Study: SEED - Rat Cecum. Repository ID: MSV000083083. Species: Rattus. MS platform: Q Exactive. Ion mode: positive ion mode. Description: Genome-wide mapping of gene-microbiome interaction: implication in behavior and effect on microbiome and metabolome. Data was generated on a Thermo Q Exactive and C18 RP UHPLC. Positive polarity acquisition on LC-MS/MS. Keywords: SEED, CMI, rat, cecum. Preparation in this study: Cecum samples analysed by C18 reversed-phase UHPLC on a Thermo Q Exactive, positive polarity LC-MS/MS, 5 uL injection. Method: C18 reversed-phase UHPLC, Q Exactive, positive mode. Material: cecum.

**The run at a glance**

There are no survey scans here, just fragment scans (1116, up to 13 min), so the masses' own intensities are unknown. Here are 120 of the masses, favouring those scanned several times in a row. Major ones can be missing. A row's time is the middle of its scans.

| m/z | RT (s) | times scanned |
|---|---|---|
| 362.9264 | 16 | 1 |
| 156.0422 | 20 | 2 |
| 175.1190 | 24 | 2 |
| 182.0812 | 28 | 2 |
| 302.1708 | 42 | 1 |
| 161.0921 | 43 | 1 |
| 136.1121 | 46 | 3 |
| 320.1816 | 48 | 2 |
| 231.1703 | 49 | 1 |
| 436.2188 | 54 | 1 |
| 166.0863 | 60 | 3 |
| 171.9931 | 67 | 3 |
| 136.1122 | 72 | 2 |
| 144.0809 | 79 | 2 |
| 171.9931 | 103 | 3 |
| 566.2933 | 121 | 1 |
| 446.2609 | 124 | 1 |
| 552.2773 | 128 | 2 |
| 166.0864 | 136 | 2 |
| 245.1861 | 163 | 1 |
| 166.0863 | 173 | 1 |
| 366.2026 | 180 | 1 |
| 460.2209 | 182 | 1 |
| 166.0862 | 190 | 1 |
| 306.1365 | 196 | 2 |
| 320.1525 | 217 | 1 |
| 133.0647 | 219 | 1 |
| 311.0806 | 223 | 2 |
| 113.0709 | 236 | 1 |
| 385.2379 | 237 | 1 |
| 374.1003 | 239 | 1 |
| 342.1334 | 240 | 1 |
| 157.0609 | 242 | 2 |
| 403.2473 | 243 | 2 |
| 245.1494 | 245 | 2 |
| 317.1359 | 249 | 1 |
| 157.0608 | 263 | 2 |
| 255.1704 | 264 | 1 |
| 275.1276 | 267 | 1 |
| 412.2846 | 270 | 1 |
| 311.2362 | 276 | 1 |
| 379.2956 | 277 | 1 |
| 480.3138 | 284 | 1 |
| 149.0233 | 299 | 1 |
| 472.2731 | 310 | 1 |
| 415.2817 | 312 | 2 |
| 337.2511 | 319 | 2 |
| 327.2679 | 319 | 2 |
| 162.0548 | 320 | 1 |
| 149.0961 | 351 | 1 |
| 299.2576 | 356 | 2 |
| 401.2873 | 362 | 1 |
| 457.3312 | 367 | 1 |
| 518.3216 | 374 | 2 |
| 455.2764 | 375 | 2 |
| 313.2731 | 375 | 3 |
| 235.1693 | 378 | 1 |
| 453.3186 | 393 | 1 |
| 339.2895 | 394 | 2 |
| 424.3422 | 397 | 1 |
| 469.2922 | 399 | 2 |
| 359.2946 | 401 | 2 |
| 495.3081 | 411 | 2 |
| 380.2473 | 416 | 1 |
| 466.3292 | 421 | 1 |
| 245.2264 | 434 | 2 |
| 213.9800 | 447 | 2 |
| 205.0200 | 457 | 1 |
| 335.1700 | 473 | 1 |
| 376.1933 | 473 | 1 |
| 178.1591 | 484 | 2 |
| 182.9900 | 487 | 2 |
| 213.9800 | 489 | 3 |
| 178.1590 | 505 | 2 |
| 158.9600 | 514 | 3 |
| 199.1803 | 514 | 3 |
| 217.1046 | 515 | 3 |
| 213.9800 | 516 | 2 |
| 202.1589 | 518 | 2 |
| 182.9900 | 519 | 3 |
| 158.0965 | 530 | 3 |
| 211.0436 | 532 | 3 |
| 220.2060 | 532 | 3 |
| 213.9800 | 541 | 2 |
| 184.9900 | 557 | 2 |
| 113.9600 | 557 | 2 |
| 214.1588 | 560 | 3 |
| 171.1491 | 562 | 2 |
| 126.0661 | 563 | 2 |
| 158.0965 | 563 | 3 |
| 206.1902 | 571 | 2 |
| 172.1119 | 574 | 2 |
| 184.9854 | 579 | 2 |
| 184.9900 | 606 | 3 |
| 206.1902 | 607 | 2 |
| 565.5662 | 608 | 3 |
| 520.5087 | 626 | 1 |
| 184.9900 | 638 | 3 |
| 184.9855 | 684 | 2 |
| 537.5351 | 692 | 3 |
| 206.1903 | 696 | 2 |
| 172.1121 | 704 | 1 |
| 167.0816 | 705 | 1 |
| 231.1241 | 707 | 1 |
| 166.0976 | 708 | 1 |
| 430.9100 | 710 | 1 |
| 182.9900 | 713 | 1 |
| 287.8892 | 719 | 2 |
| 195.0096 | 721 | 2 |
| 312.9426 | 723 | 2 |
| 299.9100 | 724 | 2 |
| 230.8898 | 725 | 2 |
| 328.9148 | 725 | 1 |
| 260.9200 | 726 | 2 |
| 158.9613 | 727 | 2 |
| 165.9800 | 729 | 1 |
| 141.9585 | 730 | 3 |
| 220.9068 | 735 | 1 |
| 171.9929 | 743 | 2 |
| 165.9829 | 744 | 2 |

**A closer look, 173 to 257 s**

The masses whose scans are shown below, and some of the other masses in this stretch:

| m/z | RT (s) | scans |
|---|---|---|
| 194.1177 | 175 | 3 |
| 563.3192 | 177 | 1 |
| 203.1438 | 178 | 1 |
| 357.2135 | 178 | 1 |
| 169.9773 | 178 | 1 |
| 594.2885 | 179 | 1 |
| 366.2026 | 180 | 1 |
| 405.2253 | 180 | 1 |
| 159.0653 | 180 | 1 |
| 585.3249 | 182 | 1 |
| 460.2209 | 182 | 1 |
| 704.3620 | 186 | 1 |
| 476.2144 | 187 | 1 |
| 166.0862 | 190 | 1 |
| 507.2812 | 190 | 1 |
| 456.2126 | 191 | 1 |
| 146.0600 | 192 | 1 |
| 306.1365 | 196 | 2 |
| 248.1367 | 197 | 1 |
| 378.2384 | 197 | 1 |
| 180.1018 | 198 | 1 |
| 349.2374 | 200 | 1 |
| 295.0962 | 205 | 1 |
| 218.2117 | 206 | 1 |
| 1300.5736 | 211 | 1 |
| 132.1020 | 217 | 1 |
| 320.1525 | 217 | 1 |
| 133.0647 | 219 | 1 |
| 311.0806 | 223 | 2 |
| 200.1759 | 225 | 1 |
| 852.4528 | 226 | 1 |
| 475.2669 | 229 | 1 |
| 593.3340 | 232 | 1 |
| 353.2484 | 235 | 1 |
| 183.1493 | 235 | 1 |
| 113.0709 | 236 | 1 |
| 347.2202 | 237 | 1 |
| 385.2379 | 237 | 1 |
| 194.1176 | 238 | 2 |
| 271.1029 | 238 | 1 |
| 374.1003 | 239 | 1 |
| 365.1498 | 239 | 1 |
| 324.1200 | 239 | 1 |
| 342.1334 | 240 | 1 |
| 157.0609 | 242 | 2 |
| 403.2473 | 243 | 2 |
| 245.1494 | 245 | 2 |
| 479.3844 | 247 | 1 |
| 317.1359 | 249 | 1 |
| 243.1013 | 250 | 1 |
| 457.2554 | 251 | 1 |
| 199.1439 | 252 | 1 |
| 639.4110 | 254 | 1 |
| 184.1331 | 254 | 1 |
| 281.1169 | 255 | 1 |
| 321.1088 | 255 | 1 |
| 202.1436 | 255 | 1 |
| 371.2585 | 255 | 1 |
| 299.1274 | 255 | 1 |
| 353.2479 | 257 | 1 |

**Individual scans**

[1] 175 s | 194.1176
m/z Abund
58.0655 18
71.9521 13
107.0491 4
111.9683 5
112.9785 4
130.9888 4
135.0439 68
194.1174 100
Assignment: Ion C11H16NO2+, likely [M]+ of C11H16NO2; structure open. (p = 0.81).
Chance of each structure for C11H16NO2 [M]+:
  (4-carboxyphenyl)methyl-trimethylazanium, C[N+](C)(C)Cc1ccc(C(=O)O)cc1 0.48
  (3-carboxyphenyl)methyl-trimethylazanium, C[N+](C)(C)Cc1cccc(C(=O)O)c1 0.03
  other 0.49
Annotated peaks:
  58.0655 C3H8N+
  107.0491 C7H7O+
  135.0439 C8H7O2+
  194.1174 precursor

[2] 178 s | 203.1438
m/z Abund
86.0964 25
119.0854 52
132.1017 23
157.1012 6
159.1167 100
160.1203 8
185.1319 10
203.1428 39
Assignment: Small ions: 159.1167 C12H15+, 157.1012 C12H13+, 119.0854 C9H11+. No confident formula. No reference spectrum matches.

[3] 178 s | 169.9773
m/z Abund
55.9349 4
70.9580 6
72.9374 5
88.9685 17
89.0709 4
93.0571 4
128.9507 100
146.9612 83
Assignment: Likely inorganic or metal-containing ion. (p = 0.80)

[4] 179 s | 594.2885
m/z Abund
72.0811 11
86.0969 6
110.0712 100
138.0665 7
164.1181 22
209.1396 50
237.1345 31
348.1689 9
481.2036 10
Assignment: Best ion formula, uncertain: C26H40N7O9+. (p = 0.75).
Annotated peaks:
  72.0811 C4H10N+
  86.0969 C5H12N+
  110.0712 C5H8N3+
  138.0665 C6H8N3O+
  164.1181 C9H14N3+
  209.1396 C10H17N4O+
  237.1345 C11H17N4O2+
  481.2036 C20H29N6O8+

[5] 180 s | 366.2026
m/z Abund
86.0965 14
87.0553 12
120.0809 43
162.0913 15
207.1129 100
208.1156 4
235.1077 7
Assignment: Ion C18H28N3O5+, likely [M+H]+ of C18H27N3O5; structure open. (p = 0.99).
Chance of each structure for C18H27N3O5 [M+H]+:
  Ser-Phe-Leu, CC(C)CC(NC(=O)C(Cc1ccccc1)NC(=O)C(N)CO)C(=O)O 0.20
  Ser-Phe-Ile, CCC(C)C(NC(=O)C(Cc1ccccc1)NC(=O)C(N)CO)C(=O)O 0.14
  other 0.66
Annotated peaks:
  86.0965 C5H12N+
  87.0553 C3H7N2O+
  120.0809 C8H10N+
  162.0913 C10H12NO+
  207.1129 C11H15N2O2+
  235.1077 C12H15N2O3+

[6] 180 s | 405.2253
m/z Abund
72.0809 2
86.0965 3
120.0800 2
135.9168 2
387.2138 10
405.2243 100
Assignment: Neutral losses: H2O to 387.2138. Small ions: 86.0965 C5H12N+, 72.0809 C4H10N+. No confident formula. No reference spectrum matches.

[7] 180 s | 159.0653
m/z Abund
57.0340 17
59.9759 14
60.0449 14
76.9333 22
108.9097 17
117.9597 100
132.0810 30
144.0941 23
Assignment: Best ion formula, uncertain: C7H11O4+. A better scan would help confirm this.

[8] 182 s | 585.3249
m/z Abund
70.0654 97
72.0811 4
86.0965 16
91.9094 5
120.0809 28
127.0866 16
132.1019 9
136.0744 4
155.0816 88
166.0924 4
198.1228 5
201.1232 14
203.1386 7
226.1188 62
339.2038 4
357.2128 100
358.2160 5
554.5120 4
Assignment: Ion C26H45N6O9+, likely [M+H]+ of C26H44N6O9; structure open. (p = 0.89).
Annotated peaks:
  70.0654 C4H8N+
  72.0811 C4H10N+
  86.0965 C5H12N+
  120.0809 C8H10N+
  127.0866 C6H11N2O+
  132.1019 C6H14NO2+
  155.0816 C7H11N2O2+
  198.1228 C9H16N3O2+
  201.1232 C9H17N2O3+
  203.1386 C9H19N2O3+
  226.1188 C10H16N3O3+

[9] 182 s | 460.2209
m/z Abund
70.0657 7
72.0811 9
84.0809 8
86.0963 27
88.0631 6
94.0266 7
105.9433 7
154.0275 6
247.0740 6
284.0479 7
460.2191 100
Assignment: Best ion formula, uncertain: C25H31N3NaO4+. A better scan would help confirm this. (p = 0.78).
Chance of each structure for C25H31N3O4 [M+Na]+:
  Dicoumaroyl Spermidine, O=C(C=Cc1ccc(O)cc1)NCCCCNCCCNC(=O)C=Cc1ccc(O)cc1 0.10
  O=C1CC(c2ccc(O)cc2)NCCCN(C(=O)C=Cc2ccc(O)cc2)CCCCN1 0.09
  Lunarine, O=C1CCC23C=CC(=O)NCCCCNCCCNC(=O)C=Cc4ccc(c2c4)OC3C1 0.06
  other 0.75
Annotated peaks:
  70.0657 C4H8N+
  72.0811 C4H10N+
  84.0809 C5H10N+
  86.0963 C5H12N+
  94.0266 C3H5NNaO+
  247.0740 C15H9N3O+•
  460.2191 precursor

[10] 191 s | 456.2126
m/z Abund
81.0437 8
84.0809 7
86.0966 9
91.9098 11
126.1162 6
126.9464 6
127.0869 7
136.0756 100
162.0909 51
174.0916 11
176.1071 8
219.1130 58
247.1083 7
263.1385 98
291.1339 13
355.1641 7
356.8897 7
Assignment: Best ion formula, uncertain: C24H30N3O6+. (p = 0.61).
Annotated peaks:
  81.0437 C4H5N2+
  84.0809 C5H10N+
  86.0966 C5H12N+
  127.0869 C6H11N2O+
  136.0756 C8H10NO+
  162.0909 C10H12NO+
  174.0916 C11H12NO+
  176.1071 C11H14NO+
  219.1130 C12H15N2O2+
  247.1083 C13H15N2O3+
  263.1385 C14H19N2O3+
  291.1339 C15H19N2O4+
  355.1641 C20H23N2O4+

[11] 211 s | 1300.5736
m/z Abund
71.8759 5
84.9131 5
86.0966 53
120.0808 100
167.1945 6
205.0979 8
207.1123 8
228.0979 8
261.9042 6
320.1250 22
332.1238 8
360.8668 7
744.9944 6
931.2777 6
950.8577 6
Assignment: Small ions: 120.0808 C8H10N+, 86.0966 C5H12N+. No confident formula. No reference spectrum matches.

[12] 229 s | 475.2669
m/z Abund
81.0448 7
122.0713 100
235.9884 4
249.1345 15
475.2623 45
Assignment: Small ions: 122.0713 C6H8N3+, 81.0448 C4H5N2+. No confident formula. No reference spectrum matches.

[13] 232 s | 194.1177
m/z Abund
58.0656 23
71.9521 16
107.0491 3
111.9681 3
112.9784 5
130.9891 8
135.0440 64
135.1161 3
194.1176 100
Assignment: Ion C11H16NO2+, likely [M]+ of C11H16NO2; structure open. (p = 0.81).
Chance of each structure for C11H16NO2 [M]+:
  (4-carboxyphenyl)methyl-trimethylazanium, C[N+](C)(C)Cc1ccc(C(=O)O)cc1 0.48
  (3-carboxyphenyl)methyl-trimethylazanium, C[N+](C)(C)Cc1cccc(C(=O)O)c1 0.03
  other 0.49
Annotated peaks:
  58.0656 C3H8N+
  107.0491 C7H7O+
  135.0440 C8H7O2+
  135.1161 C10H15+
  194.1176 precursor

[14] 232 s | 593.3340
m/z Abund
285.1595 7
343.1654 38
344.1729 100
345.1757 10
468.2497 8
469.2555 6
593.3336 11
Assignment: Ion C33H45N4O6+, likely [M+H]+ of C33H44N4O6; structure open. (p = 0.74).
Chance of each structure for C33H44N4O6 [M+H]+:
  CCC1=C(C)C(Cc2[nH]c(C=C3N=C(CC4NC(=O)C(C)C4CC)C(C)=C3CCC(=O)O)c(CCC(=O)O)c2C)NC1=O (in silico) 0.16
  other 0.84
Annotated peaks:
  285.1595 C17H21N2O2+
  343.1654 C19H23N2O4+
  344.1729 C19H24N2O4+•
  468.2497 C26H34N3O5+
  593.3336 precursor

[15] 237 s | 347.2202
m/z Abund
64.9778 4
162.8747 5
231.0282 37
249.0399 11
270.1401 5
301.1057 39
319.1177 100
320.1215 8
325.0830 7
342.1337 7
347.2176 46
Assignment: Best ion formula, uncertain: C21H31O4+. A better scan would help confirm this. Some main peaks are unassigned, so the spectrum may be mixed.

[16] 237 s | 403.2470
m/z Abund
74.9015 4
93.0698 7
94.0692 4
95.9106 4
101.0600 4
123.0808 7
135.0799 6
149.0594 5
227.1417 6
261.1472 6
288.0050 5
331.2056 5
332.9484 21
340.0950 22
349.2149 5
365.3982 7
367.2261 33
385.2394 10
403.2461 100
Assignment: Ion formula C24H35O5+; adduct and structure open.

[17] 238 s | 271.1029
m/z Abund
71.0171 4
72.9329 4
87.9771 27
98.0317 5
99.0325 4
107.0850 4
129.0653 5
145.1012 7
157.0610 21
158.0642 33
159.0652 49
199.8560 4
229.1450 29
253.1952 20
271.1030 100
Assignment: Small ions: 157.0610 C6H9N2O3+, 107.0850 C8H11+. No confident formula. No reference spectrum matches.

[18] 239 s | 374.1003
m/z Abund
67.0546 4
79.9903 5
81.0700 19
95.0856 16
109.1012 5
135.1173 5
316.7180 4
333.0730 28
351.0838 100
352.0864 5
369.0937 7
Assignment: Small ions: 109.1012 C8H13+, 95.0856 C7H11+, 81.0700 C6H9+. No confident formula. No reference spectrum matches.

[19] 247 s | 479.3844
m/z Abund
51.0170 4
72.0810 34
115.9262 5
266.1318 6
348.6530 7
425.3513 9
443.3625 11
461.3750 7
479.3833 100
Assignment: Likely Putrescine-CA, CC(CCC(=O)NCCCCN)C1CCC2C3C(O)CC4CC(O)CCC4(C)C3CC(O)C12C or a close isomer (C28H50N2O4, [M+H]+). (p = 0.87).
Chance of each structure for C28H50N2O4 [M+H]+:
  Putrescine-CA, CC(CCC(=O)NCCCCN)C1CCC2C3C(O)CC4CC(O)CCC4(C)C3CC(O)C12C 0.19
  CC(CCC(=O)NCCCCN)C1CCC2C3C(O)C(O)C4CC(O)CCC4(C)C3CCC12C (in silico) 0.07
  other 0.74
Annotated peaks:
  72.0810 C4H10N+
  425.3513 C28H45N2O+
  443.3625 C28H47N2O2+
  461.3750 C28H49N2O3+
  479.3833 precursor

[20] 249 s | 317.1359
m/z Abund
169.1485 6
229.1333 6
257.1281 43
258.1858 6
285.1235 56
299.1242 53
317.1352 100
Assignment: Best ion formula, uncertain: C16H22NaO5+. A better scan would help confirm this.

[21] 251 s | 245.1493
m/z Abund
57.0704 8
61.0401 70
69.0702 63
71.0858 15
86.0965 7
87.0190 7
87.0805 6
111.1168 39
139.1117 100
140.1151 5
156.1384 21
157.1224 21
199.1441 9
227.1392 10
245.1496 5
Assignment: Tentatively 2-(carbamoylcarbamoyl)-2-ethyl-3-methylhexanoic acid, CCCC(C)C(CC)(C(=O)O)C(=O)NC(N)=O (C11H20N2O4, [M+H]+). (p = 0.67). Class: Carboxylic acids and derivatives.
Chance of each structure for C11H20N2O4 [M+H]+:
  2-(carbamoylcarbamoyl)-2-ethyl-3-methylhexanoic acid, CCCC(C)C(CC)(C(=O)O)C(=O)NC(N)=O 0.67
  other 0.33
Annotated peaks:
  57.0704 C4H9+
  69.0702 C5H9+
  71.0858 C5H11+
  86.0965 C5H12N+
  87.0190 C2H3N2O2+
  87.0805 C5H11O+
  111.1168 C8H15+
  139.1117 C9H15O+
  156.1384 C9H18NO+
  157.1224 C9H17O2+
  199.1441 C10H19N2O2+
  227.1392 C11H19N2O3+
  245.1496 precursor

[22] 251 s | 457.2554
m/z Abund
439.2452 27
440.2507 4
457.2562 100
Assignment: Ion formula C25H38NaO6+; adduct and structure open. A better scan would help confirm this. (p = 0.93).
Annotated peaks:
  439.2452 C25H36NaO5+
  457.2562 precursor

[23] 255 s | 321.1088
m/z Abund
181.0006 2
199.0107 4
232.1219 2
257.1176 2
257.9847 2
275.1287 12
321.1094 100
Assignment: Best ion formula, uncertain: C18H18NaO4+. A better scan would help confirm this.

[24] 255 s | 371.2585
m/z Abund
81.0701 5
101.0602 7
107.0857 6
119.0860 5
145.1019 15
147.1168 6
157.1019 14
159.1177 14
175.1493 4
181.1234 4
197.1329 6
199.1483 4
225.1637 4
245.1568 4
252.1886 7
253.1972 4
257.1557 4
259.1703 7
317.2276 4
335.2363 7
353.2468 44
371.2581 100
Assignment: Ion C24H35O3+, likely [M+H-2H2O]+ of C24H38O5; structure open. (p = 0.82).
Annotated peaks:
  81.0701 C6H9+
  101.0602 C5H9O2+
  107.0857 C8H11+
  119.0860 C9H11+
  145.1019 C11H13+
  147.1168 C11H15+
  157.1019 C12H13+
  159.1177 C12H15+
  197.1329 C15H17+
  199.1483 C15H19+
  225.1637 C17H21+
  335.2363 C24H31O+
  353.2468 C24H33O2+
  371.2581 precursor

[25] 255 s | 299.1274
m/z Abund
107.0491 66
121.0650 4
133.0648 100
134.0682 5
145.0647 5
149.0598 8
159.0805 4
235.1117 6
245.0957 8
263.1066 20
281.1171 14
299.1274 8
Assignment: Level 2: Enterolactone | C18H18O4 | [M+H]+ | O=C1OCC(Cc2cccc(O)c2)C1Cc1cccc(O)c1.
Annotated peaks:
  107.0491 C7H7O+ from *Cc1cccc(O)c1
  121.0650 C8H9O+
  133.0648 C9H9O+
  145.0647 C10H9O+
  149.0598 C9H9O2+
  159.0805 C11H11O+
  235.1117 C17H15O+
  245.0957 C18H13O+
  263.1066 C18H15O2+
  281.1171 C18H17O3+
  299.1274 precursor

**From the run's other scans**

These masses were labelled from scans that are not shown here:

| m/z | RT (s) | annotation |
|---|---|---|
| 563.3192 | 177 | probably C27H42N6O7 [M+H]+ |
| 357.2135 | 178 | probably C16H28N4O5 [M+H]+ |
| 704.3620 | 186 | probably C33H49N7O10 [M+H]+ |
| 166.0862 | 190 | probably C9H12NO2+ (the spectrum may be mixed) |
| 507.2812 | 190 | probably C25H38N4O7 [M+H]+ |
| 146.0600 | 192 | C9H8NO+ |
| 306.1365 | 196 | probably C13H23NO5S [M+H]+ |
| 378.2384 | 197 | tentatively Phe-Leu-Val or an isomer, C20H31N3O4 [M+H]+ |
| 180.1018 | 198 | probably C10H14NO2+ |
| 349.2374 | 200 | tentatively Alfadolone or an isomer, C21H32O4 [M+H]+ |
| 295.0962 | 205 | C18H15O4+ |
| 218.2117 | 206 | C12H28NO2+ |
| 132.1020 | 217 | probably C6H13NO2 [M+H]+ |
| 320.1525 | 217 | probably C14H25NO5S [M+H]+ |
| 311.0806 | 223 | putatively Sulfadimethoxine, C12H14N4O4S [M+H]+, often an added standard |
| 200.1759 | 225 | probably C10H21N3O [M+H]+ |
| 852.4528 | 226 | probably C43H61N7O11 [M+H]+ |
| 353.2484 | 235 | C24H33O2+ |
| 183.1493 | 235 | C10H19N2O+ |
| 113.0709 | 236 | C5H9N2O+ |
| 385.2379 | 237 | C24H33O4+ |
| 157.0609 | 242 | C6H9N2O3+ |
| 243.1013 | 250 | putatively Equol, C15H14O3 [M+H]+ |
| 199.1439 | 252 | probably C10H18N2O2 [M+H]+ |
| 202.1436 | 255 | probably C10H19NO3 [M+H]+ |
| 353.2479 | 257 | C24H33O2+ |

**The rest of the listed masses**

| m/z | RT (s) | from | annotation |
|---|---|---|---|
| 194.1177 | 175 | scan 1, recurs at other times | probably C11H16NO2 [M]+ (perhaps background, or a peak's tail) |
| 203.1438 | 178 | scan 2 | unlabelled |
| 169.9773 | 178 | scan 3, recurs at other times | probably an inorganic or metal-containing ion (perhaps background, or a peak's tail) |
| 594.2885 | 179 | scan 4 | tentatively C26H40N7O9+ |
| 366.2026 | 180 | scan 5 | probably C18H27N3O5 [M+H]+ |
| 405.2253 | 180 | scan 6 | unlabelled |
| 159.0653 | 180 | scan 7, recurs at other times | tentatively C7H11O4+ (perhaps background, or a peak's tail) |
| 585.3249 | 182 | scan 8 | probably C26H44N6O9 [M+H]+ |
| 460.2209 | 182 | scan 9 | tentatively C25H31N3NaO4+ |
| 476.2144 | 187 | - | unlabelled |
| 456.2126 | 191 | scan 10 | tentatively C24H30N3O6+ |
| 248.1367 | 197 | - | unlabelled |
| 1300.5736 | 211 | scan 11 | unlabelled |
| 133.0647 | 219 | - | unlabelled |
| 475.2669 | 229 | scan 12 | unlabelled |
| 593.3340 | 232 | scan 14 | probably C33H44N4O6 [M+H]+ |
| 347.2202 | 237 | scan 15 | tentatively C21H31O4+ (the spectrum may be mixed) |
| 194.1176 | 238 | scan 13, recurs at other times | probably C11H16NO2 [M]+ (perhaps background, or a peak's tail) |
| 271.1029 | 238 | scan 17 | unlabelled |
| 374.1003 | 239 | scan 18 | unlabelled |
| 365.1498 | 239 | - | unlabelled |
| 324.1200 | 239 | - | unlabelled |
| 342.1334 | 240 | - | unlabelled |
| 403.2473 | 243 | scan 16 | probably C24H35O5+ |
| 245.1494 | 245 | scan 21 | tentatively 2-(carbamoylcarbamoyl)-2-ethyl-3-methylhexanoic acid, C11H20N2O4 [M+H]+ |
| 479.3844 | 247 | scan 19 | likely Putrescine-CA or an isomer, C28H50N2O4 [M+H]+ |
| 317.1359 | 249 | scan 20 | tentatively C16H22NaO5+ |
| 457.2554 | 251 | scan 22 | probably C25H38NaO6+ |
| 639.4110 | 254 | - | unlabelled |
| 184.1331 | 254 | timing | probably [M+H-H2O]+ of the molecule that gives 202.1436 (C10H19NO3) |
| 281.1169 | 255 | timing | probably [M+H-H2O]+ of the molecule that gives 299.1274 (putatively Enterolactone) |
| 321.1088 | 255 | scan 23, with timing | probably [M+Na]+ of the molecule that gives 299.1274 (putatively Enterolactone) |
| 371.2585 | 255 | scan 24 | probably C24H38O5 [M+H-2H2O]+ |
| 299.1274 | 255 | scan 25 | putatively Enterolactone, C18H18O4 [M+H]+ |

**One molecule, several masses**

- At 255 s, 2 masses probably come from one molecule, C10H19NO3: 202.1436 [M+H]+ and 184.1331 [M+H-H2O]+.
- At 255 s, 3 masses probably come from one molecule, putatively Enterolactone (C18H18O4): 299.1274 [M+H]+, 321.1088 [M+Na]+ and 281.1169 [M+H-H2O]+.